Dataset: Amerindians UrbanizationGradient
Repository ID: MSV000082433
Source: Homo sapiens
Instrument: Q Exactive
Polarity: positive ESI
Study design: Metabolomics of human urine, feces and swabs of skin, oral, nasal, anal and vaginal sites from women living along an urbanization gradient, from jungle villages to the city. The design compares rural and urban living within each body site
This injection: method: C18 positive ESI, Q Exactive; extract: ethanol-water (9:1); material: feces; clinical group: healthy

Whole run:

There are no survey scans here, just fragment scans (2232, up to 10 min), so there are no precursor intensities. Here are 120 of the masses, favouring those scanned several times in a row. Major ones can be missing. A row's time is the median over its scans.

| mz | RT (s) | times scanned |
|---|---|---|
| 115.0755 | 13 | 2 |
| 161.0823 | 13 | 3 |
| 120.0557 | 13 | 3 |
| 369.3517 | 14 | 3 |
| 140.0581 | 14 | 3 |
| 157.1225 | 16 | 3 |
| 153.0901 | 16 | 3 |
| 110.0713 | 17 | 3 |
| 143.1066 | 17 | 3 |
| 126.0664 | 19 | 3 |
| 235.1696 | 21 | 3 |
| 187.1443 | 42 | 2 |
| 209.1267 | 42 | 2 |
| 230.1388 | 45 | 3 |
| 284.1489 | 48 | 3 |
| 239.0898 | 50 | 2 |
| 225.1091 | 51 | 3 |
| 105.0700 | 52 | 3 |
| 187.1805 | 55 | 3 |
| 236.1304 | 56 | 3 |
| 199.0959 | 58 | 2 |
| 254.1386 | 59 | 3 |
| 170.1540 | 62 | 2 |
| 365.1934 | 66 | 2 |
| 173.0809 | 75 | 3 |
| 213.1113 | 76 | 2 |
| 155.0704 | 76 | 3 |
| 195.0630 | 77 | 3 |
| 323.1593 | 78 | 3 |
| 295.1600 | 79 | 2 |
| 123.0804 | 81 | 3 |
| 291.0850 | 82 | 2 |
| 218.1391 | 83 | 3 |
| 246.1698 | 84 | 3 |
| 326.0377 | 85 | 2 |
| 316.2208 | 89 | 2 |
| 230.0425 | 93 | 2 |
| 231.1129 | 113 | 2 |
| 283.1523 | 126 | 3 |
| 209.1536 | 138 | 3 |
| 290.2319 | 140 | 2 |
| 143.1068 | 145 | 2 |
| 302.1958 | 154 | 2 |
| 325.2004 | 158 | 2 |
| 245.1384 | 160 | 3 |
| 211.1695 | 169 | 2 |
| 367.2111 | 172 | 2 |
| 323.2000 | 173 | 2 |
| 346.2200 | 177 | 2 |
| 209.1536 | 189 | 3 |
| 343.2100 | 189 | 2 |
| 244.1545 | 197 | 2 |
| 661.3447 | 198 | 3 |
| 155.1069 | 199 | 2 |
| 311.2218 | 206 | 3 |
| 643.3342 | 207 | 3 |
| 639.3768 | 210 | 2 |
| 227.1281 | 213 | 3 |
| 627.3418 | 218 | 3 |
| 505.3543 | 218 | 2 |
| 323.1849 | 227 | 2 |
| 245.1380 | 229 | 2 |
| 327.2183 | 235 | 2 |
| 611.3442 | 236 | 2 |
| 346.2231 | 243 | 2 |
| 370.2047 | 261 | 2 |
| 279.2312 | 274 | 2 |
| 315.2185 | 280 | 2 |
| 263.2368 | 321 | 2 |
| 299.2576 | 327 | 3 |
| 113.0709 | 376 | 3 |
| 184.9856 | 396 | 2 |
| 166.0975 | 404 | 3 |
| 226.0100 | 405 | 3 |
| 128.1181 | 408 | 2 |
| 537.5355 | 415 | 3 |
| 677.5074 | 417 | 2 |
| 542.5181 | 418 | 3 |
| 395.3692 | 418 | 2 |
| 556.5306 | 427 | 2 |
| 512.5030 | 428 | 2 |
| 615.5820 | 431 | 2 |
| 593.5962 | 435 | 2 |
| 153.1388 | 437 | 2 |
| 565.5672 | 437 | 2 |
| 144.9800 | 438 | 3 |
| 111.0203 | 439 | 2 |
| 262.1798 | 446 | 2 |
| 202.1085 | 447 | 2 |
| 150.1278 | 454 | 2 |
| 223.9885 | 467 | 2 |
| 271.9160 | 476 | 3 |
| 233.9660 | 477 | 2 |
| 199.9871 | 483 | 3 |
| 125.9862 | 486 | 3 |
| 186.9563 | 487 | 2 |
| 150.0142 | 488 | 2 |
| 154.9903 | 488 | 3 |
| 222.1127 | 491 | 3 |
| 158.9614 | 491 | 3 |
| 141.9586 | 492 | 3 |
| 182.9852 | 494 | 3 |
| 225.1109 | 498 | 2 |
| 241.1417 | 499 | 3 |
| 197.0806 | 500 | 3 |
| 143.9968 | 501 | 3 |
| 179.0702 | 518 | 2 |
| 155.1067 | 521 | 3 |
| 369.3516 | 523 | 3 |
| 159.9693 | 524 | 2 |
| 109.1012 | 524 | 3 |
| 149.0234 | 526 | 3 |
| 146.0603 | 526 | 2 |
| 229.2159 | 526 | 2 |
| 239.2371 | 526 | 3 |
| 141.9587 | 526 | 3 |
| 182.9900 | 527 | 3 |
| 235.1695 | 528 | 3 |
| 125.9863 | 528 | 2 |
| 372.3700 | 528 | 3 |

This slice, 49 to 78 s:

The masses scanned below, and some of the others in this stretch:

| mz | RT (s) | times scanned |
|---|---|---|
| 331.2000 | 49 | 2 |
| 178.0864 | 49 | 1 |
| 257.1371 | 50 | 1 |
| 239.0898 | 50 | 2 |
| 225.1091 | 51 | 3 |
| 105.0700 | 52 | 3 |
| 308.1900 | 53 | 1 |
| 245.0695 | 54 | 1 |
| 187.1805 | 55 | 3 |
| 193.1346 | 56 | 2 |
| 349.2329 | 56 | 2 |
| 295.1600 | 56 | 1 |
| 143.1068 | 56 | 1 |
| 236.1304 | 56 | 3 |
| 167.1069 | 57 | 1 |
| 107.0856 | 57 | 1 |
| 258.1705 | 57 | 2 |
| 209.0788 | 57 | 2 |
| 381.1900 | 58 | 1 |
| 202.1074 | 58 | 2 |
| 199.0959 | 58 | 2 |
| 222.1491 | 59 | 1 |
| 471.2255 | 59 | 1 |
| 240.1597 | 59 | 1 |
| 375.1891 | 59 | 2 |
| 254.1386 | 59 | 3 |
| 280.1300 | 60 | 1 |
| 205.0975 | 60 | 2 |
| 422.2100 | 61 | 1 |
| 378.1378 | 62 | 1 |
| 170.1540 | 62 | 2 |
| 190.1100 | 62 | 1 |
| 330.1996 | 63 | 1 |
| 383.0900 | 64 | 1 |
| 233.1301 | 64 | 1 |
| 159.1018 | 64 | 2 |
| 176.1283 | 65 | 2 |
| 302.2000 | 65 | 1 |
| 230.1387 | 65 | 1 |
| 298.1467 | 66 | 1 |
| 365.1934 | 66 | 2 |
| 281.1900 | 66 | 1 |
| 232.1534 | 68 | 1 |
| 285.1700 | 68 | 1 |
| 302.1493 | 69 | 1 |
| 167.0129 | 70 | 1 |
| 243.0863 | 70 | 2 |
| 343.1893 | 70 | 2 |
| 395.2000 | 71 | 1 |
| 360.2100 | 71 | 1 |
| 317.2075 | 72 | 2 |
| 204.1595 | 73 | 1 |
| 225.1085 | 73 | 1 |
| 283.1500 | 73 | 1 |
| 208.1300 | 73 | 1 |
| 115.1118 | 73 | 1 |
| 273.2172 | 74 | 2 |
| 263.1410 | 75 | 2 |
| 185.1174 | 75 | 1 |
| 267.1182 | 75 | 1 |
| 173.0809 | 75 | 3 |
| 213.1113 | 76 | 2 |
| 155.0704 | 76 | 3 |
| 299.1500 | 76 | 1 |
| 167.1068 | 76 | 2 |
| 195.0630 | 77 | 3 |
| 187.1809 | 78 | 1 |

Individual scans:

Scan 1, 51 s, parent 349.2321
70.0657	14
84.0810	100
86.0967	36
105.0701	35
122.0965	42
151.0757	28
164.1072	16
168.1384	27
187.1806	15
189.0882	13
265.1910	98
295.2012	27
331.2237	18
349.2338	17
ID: Likely formula C16H32N2O6 ([M+H]+, ion C16H33N2O6+).
Annotated peaks:
m/z 349.2338 C16H33N2O6+ precursor
m/z 331.2237 C16H31N2O5+ (loss of H2O)
m/z 295.2012 C16H27N2O3+ (loss of 3 H2O)
m/z 265.1910 C15H25N2O2+
m/z 189.0882 C7H13N2O4+ (loss of C9H20O2)
m/z 187.1806 C10H23N2O+ (loss of C6H10O5)
m/z 168.1384 C10H18NO+ (loss of C6H15NO5)
m/z 164.1072 C10H14NO+
m/z 151.0757 C9H11O2+
m/z 122.0965 C8H12N+
m/z 105.0701 C8H9+
m/z 86.0967 C5H12N+
m/z 84.0810 C5H10N+
m/z 70.0657 C4H8N+

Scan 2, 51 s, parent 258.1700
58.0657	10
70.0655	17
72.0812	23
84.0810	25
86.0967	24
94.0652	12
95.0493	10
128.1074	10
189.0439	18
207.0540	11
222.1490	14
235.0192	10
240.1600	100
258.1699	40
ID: Likely formula C13H23NO4 ([M+H]+, ion C13H24NO4+).
Annotated peaks:
m/z 258.1699 C13H24NO4+ precursor
m/z 240.1600 C13H22NO3+ (loss of H2O)
m/z 222.1490 C13H20NO2+ (loss of 2 H2O)
m/z 128.1074 C7H14NO+ (loss of C6H10O3)
m/z 95.0493 C6H7O+ (loss of C7H17NO3)
m/z 94.0652 C6H8N+ (loss of C7H16O4)
m/z 86.0967 C5H12N+ (loss of C8H12O4)
m/z 84.0810 C5H10N+ (loss of C8H14O4)
m/z 72.0812 C4H10N+ (loss of C9H14O4)
m/z 70.0655 C4H8N+ (loss of C9H16O4)
m/z 58.0657 C3H8N+

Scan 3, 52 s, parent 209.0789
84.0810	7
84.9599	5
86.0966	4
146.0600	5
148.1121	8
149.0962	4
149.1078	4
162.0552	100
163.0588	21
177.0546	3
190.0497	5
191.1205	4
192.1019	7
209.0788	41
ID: Tentative composition C9H14NaO4+. Another ion of the same compound would help confirm this.

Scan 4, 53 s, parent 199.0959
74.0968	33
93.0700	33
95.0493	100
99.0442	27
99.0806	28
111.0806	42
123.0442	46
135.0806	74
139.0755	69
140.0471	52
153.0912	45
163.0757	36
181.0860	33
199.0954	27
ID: Mass differences fit 2 H2O to 163.0757, CH2O2 to 153.0912, C2H4O2 to 139.0755, CH2O2 + H2O to 135.0806. Fragments with one fitting formula: 93.0700 C7H9+.

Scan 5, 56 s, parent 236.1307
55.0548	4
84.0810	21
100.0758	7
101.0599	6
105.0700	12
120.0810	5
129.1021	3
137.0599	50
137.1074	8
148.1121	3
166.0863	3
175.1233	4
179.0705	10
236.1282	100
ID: Likely formula C13H17NO3 ([M+H]+, ion C13H18NO3+).
Annotated peaks:
m/z 236.1282 C13H18NO3+ precursor
m/z 179.0705 C10H11O3+ (loss of C3H7N)
m/z 166.0863 C9H12NO2+ (loss of C4H6O)
m/z 148.1121 C10H14N+ (loss of C3H4O3)
m/z 137.0599 C8H9O2+ (loss of C5H9NO)
m/z 120.0810 C8H10N+ (loss of C5H8O3)
m/z 105.0700 C8H9+ (loss of C5H9NO3)
m/z 101.0599 C5H9O2+ (loss of C8H9NO)
m/z 100.0758 C5H10NO+ (loss of C8H8O2)
m/z 84.0810 C5H10N+ (loss of C8H8O3)
m/z 55.0548 C4H7+ (loss of C9H11NO3)

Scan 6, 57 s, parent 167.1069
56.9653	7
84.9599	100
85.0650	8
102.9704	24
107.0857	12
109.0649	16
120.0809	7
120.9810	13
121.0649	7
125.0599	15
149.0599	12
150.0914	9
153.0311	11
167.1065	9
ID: Likely formula C10H14O2 ([M+H]+, ion C10H15O2+). Some main peaks are unassigned, so the spectrum may be mixed.

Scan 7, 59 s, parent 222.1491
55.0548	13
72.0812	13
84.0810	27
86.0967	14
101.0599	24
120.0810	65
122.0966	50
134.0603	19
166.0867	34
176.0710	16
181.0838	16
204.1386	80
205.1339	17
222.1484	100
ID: Appears at about the same time as scan 2, and the two masses fit one molecule, C13H23NO4, as [M+H]+ there and [M+H-2H2O]+ here. That would make the ion C13H20NO2+.
Annotated peaks:
m/z 222.1484 C13H20NO2+ precursor
m/z 204.1386 C13H18NO+ (loss of H2O)
m/z 166.0867 C9H12NO2+ (loss of C4H8)
m/z 134.0603 C8H8NO+ (loss of C5H12O)
m/z 122.0966 C8H12N+ (loss of C5H8O2)
m/z 120.0810 C8H10N+ (loss of C5H10O2)
m/z 101.0599 C5H9O2+ (loss of C8H11N)
m/z 86.0967 C5H12N+ (loss of C8H8O2)
m/z 84.0810 C5H10N+ (loss of C8H10O2)
m/z 72.0812 C4H10N+ (loss of C9H10O2)
m/z 55.0548 C4H7+ (loss of C9H13NO2)

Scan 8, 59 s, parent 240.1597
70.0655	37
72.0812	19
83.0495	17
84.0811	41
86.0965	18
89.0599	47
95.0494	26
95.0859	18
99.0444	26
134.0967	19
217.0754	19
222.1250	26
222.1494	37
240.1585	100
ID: Elutes with scan 2, and the two masses fit one molecule, C13H23NO4, as [M+H]+ there and [M+H-H2O]+ here. The ion is then C13H22NO3+.
Annotated peaks:
m/z 240.1585 C13H22NO3+ precursor
m/z 222.1494 C13H20NO2+ (loss of H2O)
m/z 222.1250 C13H18O3+•
m/z 134.0967 C9H12N+ (loss of C4H10O3)
m/z 99.0444 C5H7O2+ (loss of C8H15NO)
m/z 95.0859 C7H11+ (loss of C6H11NO3)
m/z 95.0494 C6H7O+ (loss of C7H15NO2)
m/z 86.0965 C5H12N+ (loss of C8H10O3)
m/z 84.0811 C5H10N+ (loss of C8H12O3)
m/z 83.0495 C5H7O+ (loss of C8H15NO2)
m/z 72.0812 C4H10N+ (loss of C9H12O3)
m/z 70.0655 C4H8N+ (loss of C9H14O3)

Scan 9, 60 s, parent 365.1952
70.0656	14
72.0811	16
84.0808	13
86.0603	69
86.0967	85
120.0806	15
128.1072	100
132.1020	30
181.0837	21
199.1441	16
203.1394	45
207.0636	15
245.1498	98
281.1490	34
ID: Fragments with one fitting formula: 120.0806 C8H10N+, 86.0967 C5H12N+, 86.0603 C4H8NO+, 84.0808 C5H10N+, 72.0811 C4H10N+, 70.0656 C4H8N+. Commonly read as 86.0967 (leucine or isoleucine immonium), though other structures fit.

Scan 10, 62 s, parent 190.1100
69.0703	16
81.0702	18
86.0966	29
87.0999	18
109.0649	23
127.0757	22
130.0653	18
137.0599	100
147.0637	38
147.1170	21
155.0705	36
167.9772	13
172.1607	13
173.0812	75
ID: Fragments with one fitting formula: 130.0653 C9H8N+, 86.0966 C5H12N+, 81.0702 C6H9+, 69.0703 C5H9+. Commonly read as 130.0653 (indole methylene), 86.0966 (leucine or isoleucine immonium), though other structures fit.

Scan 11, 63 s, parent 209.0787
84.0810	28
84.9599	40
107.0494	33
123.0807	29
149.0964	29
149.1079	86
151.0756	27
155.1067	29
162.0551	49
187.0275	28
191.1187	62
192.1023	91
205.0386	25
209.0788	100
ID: Unknown.

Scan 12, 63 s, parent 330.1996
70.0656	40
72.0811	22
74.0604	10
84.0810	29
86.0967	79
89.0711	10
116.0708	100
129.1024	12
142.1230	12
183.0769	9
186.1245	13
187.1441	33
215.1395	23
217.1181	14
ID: Tentatively Ile-Thr-Pro, CCC(C)C(N)C(=O)NC(C(=O)N1CCCC1C(=O)O)C(C)O or a related isomer (C15H27N3O5, [M+H]+). Likely class: Carboxylic acids and derivatives.
Annotated peaks:
m/z 217.1181 C9H17N2O4+ (loss of C6H11NO)
m/z 215.1395 C10H19N2O3+ (loss of C5H9NO2)
m/z 187.1441 C9H19N2O2+ (loss of C6H9NO3)
m/z 186.1245 C8H16N3O2+ (loss of C7H12O3)
m/z 183.0769 C8H11N2O3+ (loss of C7H17NO2)
m/z 142.1230 C8H16NO+ (loss of C7H12N2O4)
m/z 129.1024 C6H13N2O+
m/z 116.0708 C5H10NO2+
m/z 89.0711 C3H9N2O+
m/z 86.0967 C5H12N+
m/z 84.0810 C5H10N+
m/z 74.0604 C3H8NO+
m/z 72.0811 C4H10N+
m/z 70.0656 C4H8N+
Possible structures for C15H27N3O5 [M+H]+ (probability):
0.09 Ile-Thr-Pro, CCC(C)C(N)C(=O)NC(C(=O)N1CCCC1C(=O)O)C(C)O
0.07 Leu-Thr-Pro, CC(C)CC(N)C(=O)NC(C(=O)N1CCCC1C(=O)O)C(C)O
0.84 something else

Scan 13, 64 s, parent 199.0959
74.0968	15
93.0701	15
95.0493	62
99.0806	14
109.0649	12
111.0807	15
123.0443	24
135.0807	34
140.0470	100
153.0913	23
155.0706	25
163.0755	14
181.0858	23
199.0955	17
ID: Likely formula C10H14O4 ([M+H]+, ion C10H15O4+). This scan alone may not settle the call.
Annotated peaks:
m/z 199.0955 C10H15O4+ precursor
m/z 181.0858 C10H13O3+ (loss of H2O)
m/z 163.0755 C10H11O2+ (loss of 2 H2O)
m/z 155.0706 C8H11O3+ (loss of C2H4O)
m/z 153.0913 C9H13O2+ (loss of CH2O2)
m/z 140.0470 C7H8O3+•
m/z 135.0807 C9H11O+ (loss of CH2O2 + H2O)
m/z 123.0443 C7H7O2+ (loss of C3H8O2)
m/z 111.0807 C7H11O+ (loss of C3H4O3)
m/z 109.0649 C7H9O+ (loss of C3H6O3)
m/z 99.0806 C6H11O+ (loss of C4H4O3)
m/z 95.0493 C6H7O+ (loss of C4H8O3)
m/z 93.0701 C7H9+ (loss of C3H6O4)

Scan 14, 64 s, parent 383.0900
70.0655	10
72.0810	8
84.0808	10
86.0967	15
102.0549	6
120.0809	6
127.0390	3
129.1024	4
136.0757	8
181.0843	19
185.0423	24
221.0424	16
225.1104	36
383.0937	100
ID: Fragments with one fitting formula: 120.0809 C8H10N+, 102.0549 C4H8NO2+, 86.0967 C5H12N+, 84.0808 C5H10N+, 72.0810 C4H10N+, 70.0655 C4H8N+. Commonly read as 120.0809 (phenylalanine immonium), 86.0967 (leucine or isoleucine immonium), 84.0808 (lysine or pipecolate immonium), though other structures fit.

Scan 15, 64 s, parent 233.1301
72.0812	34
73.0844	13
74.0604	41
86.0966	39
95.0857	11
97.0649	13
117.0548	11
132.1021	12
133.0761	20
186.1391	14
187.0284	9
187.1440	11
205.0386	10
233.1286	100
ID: Tentative composition C13H17N2O2+. This scan alone may not settle the call.
Annotated peaks:
m/z 233.1286 C13H17N2O2+ precursor
m/z 133.0761 C8H9N2+ (loss of C5H8O2)
m/z 97.0649 C6H9O+ (loss of C7H8N2O)
m/z 95.0857 C7H11+ (loss of C6H6N2O2)
m/z 86.0966 C5H12N+ (loss of C8H5NO2)
m/z 74.0604 C3H8NO+ (loss of C10H9NO)
m/z 72.0812 C4H10N+ (loss of C9H7NO2)

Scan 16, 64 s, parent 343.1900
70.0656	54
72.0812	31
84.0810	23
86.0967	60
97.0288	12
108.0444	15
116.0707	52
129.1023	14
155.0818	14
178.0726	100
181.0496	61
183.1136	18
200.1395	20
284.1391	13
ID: Likely metal adduct ion.

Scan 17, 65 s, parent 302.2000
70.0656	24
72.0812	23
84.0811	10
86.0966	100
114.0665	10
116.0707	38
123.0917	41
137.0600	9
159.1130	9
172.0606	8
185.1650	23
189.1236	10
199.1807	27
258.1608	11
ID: Fragments with one fitting formula: 123.0917 C7H11N2+, 86.0966 C5H12N+, 84.0811 C5H10N+, 72.0812 C4H10N+, 70.0656 C4H8N+. Commonly read as 86.0966 (leucine or isoleucine immonium), 70.0656 (proline immonium), though other structures fit.

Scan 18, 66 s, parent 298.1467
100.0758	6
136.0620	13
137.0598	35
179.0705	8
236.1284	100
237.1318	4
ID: Ranked ion formulas (unconfirmed): C15H24NO3S+ 0.74. The first would be C15H23NO3S as [M+H]+. Assuming C15H24NO3S+: fragments: 236.1284 C13H18NO3+, 179.0705 C10H11O3+, 137.0598 C8H9O2+, 100.0758 C5H10NO+.

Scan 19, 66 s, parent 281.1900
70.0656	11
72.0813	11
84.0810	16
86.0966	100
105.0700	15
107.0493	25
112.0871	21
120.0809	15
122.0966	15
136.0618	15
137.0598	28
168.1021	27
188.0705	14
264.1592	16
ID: Fragments with one fitting formula: 105.0700 C8H9+, 86.0966 C5H12N+, 72.0813 C4H10N+, 70.0656 C4H8N+. Commonly read as 86.0966 (leucine or isoleucine immonium), though other structures fit.

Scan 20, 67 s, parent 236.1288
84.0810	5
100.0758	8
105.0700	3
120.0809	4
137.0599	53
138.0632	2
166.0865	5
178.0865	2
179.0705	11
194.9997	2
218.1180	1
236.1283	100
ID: Likely formula C13H17NO3 ([M+H]+, ion C13H18NO3+).
Annotated peaks:
m/z 236.1283 C13H18NO3+ precursor
m/z 179.0705 C10H11O3+ (loss of C3H7N)
m/z 166.0865 C9H12NO2+ (loss of C4H6O)
m/z 137.0599 C8H9O2+ (loss of C5H9NO)
m/z 120.0809 C8H10N+ (loss of C5H8O3)
m/z 105.0700 C8H9+ (loss of C5H9NO3)
m/z 100.0758 C5H10NO+ (loss of C8H8O2)
m/z 84.0810 C5H10N+ (loss of C8H8O3)

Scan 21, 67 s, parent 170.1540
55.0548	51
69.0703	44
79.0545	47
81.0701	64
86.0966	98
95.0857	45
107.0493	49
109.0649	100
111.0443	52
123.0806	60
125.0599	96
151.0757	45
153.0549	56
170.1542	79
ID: Likely formula C10H19NO ([M+H]+, ion C10H20NO+).

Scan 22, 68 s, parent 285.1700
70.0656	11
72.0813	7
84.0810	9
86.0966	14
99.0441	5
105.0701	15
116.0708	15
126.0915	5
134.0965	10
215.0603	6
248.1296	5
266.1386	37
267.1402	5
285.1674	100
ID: Fragments with one fitting formula: 134.0965 C9H12N+, 105.0701 C8H9+, 86.0966 C5H12N+, 84.0810 C5H10N+, 72.0813 C4H10N+, 70.0656 C4H8N+. Commonly read as 86.0966 (leucine or isoleucine immonium), 84.0810 (lysine or pipecolate immonium), 70.0656 (proline immonium), though other structures fit.

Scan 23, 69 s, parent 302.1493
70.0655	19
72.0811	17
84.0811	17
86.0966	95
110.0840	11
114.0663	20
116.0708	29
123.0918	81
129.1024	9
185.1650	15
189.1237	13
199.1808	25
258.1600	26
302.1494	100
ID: Best formula C16H19N3O3 as [M+H]+; not identified further.
Annotated peaks:
m/z 302.1494 C16H20N3O3+ precursor
m/z 258.1600 C15H20N3O+ (loss of CO2)
m/z 129.1024 C6H13N2O+ (loss of C10H7NO2)
m/z 123.0918 C7H11N2+ (loss of C9H9NO3)
m/z 116.0708 C5H10NO2+ (loss of C11H10N2O)
m/z 114.0663 C4H8N3O+ (loss of C12H12O2)
m/z 86.0966 C5H12N+
m/z 84.0811 C5H10N+
m/z 72.0811 C4H10N+
m/z 70.0655 C4H8N+

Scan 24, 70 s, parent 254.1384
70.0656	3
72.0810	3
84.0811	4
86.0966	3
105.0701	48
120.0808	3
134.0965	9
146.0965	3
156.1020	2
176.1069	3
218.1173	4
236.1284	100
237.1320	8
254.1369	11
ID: Level 3: related to the [M+H]+ ion of a known compound, OCC(O)C(O)C(O)CNCCc1ccccc1, with -H2 (-2.0157 Da). Likely C13H19NO4, observed as [M+H]+. Most simply two fewer hydrogens (one more ring or double bond), position undetermined. Treat the relationship as a lead only.
Annotated peaks:
m/z 254.1369 C13H20NO4+ precursor
m/z 236.1284 C13H18NO3+ (loss of H2O)
m/z 218.1173 C13H16NO2+ (loss of 2 H2O)
m/z 146.0965 C10H12N+ (loss of C3H8O4)
m/z 134.0965 C9H12N+ (loss of C4H8O4)
m/z 120.0808 C8H10N+ (loss of C5H10O4)
m/z 105.0701 C8H9+ (loss of C5H11NO4)

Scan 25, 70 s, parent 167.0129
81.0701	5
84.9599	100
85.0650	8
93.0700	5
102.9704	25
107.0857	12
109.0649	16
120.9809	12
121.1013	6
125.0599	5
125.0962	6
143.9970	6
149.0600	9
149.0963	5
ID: Likely calcium adduct ion: CaC5H7N2O2+.

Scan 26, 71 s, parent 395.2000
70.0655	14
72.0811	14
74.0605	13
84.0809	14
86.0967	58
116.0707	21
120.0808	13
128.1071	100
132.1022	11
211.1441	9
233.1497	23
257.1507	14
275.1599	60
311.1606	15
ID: Tentative composition C16H31N2O9+.
Annotated peaks:
m/z 311.1606 C15H23N2O5+
m/z 275.1599 C12H23N2O5+ (loss of C4H8O4)
m/z 257.1507 C12H21N2O4+ (loss of C4H10O5)
m/z 233.1497 C10H21N2O4+ (loss of C6H10O5)
m/z 211.1441 C11H19N2O2+ (loss of C5H12O7)
m/z 132.1022 C6H14NO2+
m/z 128.1071 C7H14NO+
m/z 120.0808 C8H10N+
m/z 116.0707 C5H10NO2+
m/z 86.0967 C5H12N+
m/z 84.0809 C5H10N+
m/z 74.0605 C3H8NO+
m/z 72.0811 C4H10N+
m/z 70.0655 C4H8N+

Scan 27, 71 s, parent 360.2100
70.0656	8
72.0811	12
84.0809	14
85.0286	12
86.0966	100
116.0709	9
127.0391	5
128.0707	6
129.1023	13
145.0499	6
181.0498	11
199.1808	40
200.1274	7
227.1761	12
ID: Fragments with one fitting formula: 116.0709 C5H10NO2+, 86.0966 C5H12N+, 85.0286 C4H5O2+, 84.0809 C5H10N+, 72.0811 C4H10N+, 70.0656 C4H8N+. Commonly read as 86.0966 (leucine or isoleucine immonium), though other structures fit.

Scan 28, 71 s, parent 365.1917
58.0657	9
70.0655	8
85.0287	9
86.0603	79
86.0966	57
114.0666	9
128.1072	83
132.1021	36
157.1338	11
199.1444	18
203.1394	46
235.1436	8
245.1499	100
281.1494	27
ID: Likely formula C15H28N2O8 ([M+H]+, ion C15H29N2O8+). Likely class: Carboxylic acids and derivatives.
Annotated peaks:
m/z 281.1494 C14H21N2O4+
m/z 245.1499 C11H21N2O4+ (loss of C4H8O4)
m/z 235.1436 C13H19N2O2+
m/z 203.1394 C9H19N2O3+ (loss of C6H10O5)
m/z 199.1444 C10H19N2O2+ (loss of C5H10O6)
m/z 157.1338 C8H17N2O+
m/z 132.1021 C6H14NO2+
m/z 128.1072 C7H14NO+
m/z 86.0966 C5H12N+
m/z 86.0603 C4H8NO+
m/z 85.0287 C4H5O2+
m/z 70.0655 C4H8N+
m/z 58.0657 C3H8N+

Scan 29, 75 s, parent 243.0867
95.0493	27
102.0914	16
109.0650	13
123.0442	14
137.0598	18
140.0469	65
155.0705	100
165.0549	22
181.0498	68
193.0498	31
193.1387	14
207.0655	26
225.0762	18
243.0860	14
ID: Level 4: C11H14O6 | [M+H]+.
Annotated peaks:
m/z 243.0860 C11H15O6+ precursor
m/z 225.0762 C11H13O5+ (loss of H2O)
m/z 207.0655 C11H11O4+ (loss of 2 H2O)
m/z 193.0498 C10H9O4+
m/z 181.0498 C9H9O4+ (loss of C2H6O2)
m/z 165.0549 C9H9O3+ (loss of C2H6O3)
m/z 155.0705 C8H11O3+ (loss of C3H4O3)
m/z 140.0469 C7H8O3+•
m/z 137.0598 C8H9O2+ (loss of C3H6O4)
m/z 123.0442 C7H7O2+ (loss of C4H8O4)
m/z 109.0650 C7H9O+ (loss of C4H6O5)
m/z 95.0493 C6H7O+ (loss of C5H8O5)

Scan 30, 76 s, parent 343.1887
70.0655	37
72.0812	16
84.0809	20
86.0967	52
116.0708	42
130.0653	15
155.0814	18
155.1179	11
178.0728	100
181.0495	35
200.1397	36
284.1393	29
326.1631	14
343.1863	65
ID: Likely metal adduct ion.

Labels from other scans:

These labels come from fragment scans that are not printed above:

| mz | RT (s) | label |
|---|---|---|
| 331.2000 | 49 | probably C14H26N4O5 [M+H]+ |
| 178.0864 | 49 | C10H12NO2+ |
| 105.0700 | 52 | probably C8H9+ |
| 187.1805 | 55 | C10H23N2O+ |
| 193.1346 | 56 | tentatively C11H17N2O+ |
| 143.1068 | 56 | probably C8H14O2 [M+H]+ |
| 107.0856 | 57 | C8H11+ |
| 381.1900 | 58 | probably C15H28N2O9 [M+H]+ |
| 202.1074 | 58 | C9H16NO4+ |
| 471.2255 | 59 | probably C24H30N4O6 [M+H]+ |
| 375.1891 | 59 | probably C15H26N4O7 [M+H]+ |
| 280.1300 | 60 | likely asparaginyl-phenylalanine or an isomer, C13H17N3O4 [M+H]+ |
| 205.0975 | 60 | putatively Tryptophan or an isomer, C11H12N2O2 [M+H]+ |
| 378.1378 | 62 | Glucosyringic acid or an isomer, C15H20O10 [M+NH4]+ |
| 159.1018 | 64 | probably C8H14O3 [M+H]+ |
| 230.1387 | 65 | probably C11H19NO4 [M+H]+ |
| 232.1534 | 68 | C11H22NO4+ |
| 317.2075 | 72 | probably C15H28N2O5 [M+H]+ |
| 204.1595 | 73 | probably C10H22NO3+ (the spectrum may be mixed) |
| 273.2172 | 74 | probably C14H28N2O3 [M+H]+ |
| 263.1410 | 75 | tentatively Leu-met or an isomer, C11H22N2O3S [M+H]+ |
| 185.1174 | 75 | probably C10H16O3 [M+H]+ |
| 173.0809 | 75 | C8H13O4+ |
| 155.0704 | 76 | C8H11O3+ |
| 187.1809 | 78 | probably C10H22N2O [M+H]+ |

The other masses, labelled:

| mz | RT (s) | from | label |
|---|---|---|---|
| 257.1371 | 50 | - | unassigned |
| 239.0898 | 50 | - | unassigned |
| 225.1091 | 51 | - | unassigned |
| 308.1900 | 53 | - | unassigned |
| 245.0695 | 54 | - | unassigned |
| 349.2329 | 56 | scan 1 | probably C16H32N2O6 [M+H]+ |
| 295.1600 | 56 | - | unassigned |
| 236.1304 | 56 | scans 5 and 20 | probably C13H17NO3 [M+H]+ |
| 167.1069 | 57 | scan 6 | probably C10H14O2 [M+H]+ (the spectrum may be mixed) |
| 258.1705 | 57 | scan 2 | probably C13H23NO4 [M+H]+ |
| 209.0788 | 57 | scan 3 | tentatively C9H14NaO4+ |
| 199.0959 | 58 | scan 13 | probably C10H14O4 [M+H]+ |
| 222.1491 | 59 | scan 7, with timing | probably [M+H-2H2O]+ of the molecule that gives 258.1705 (C13H23NO4) |
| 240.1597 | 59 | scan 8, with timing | probably [M+H-H2O]+ of the molecule that gives 258.1705 (C13H23NO4) |
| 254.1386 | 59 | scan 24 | probably C13H19NO4 [M+H]+ |
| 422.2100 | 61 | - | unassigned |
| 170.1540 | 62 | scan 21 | probably C10H19NO [M+H]+ |
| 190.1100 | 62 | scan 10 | unassigned |
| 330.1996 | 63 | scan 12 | tentatively Ile-Thr-Pro or an isomer, C15H27N3O5 [M+H]+ |
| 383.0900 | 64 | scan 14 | unassigned |
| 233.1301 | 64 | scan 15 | tentatively C13H17N2O2+ |
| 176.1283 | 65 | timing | probably [M+NH4]+ of the molecule that gives 159.1018 (C8H14O3) |
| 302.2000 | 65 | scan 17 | unassigned |
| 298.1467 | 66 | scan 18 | unassigned |
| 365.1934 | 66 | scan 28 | probably C15H28N2O8 [M+H]+ |
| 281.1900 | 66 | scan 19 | unassigned |
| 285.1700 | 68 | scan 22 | unassigned |
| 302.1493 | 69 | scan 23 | probably C16H19N3O3 [M+H]+ |
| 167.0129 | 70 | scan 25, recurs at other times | probably a calcium adduct ion (perhaps background, or a peak's tail) |
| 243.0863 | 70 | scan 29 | probably C11H14O6 [M+H]+ |
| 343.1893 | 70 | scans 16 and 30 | probably a metal adduct ion |
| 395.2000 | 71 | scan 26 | tentatively C16H31N2O9+ |
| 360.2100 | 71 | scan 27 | unassigned |
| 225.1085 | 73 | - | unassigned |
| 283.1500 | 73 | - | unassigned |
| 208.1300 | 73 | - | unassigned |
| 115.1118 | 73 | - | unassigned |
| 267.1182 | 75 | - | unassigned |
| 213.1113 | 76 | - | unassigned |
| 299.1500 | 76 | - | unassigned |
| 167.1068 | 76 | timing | probably [M+H-H2O]+ of the molecule that gives 185.1174 (C10H16O3) |
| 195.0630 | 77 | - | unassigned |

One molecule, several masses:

- At 57 s, 3 masses probably come from one molecule, C13H23NO4: 258.1705 [M+H]+, 240.1597 [M+H-H2O]+ and 222.1491 [M+H-2H2O]+.
- At 64 s, 2 masses probably come from one molecule, C8H14O3: 159.1018 [M+H]+ and 176.1283 [M+NH4]+.
- At 75 s, 2 masses probably come from one molecule, C10H16O3: 185.1174 [M+H]+ and 167.1068 [M+H-H2O]+.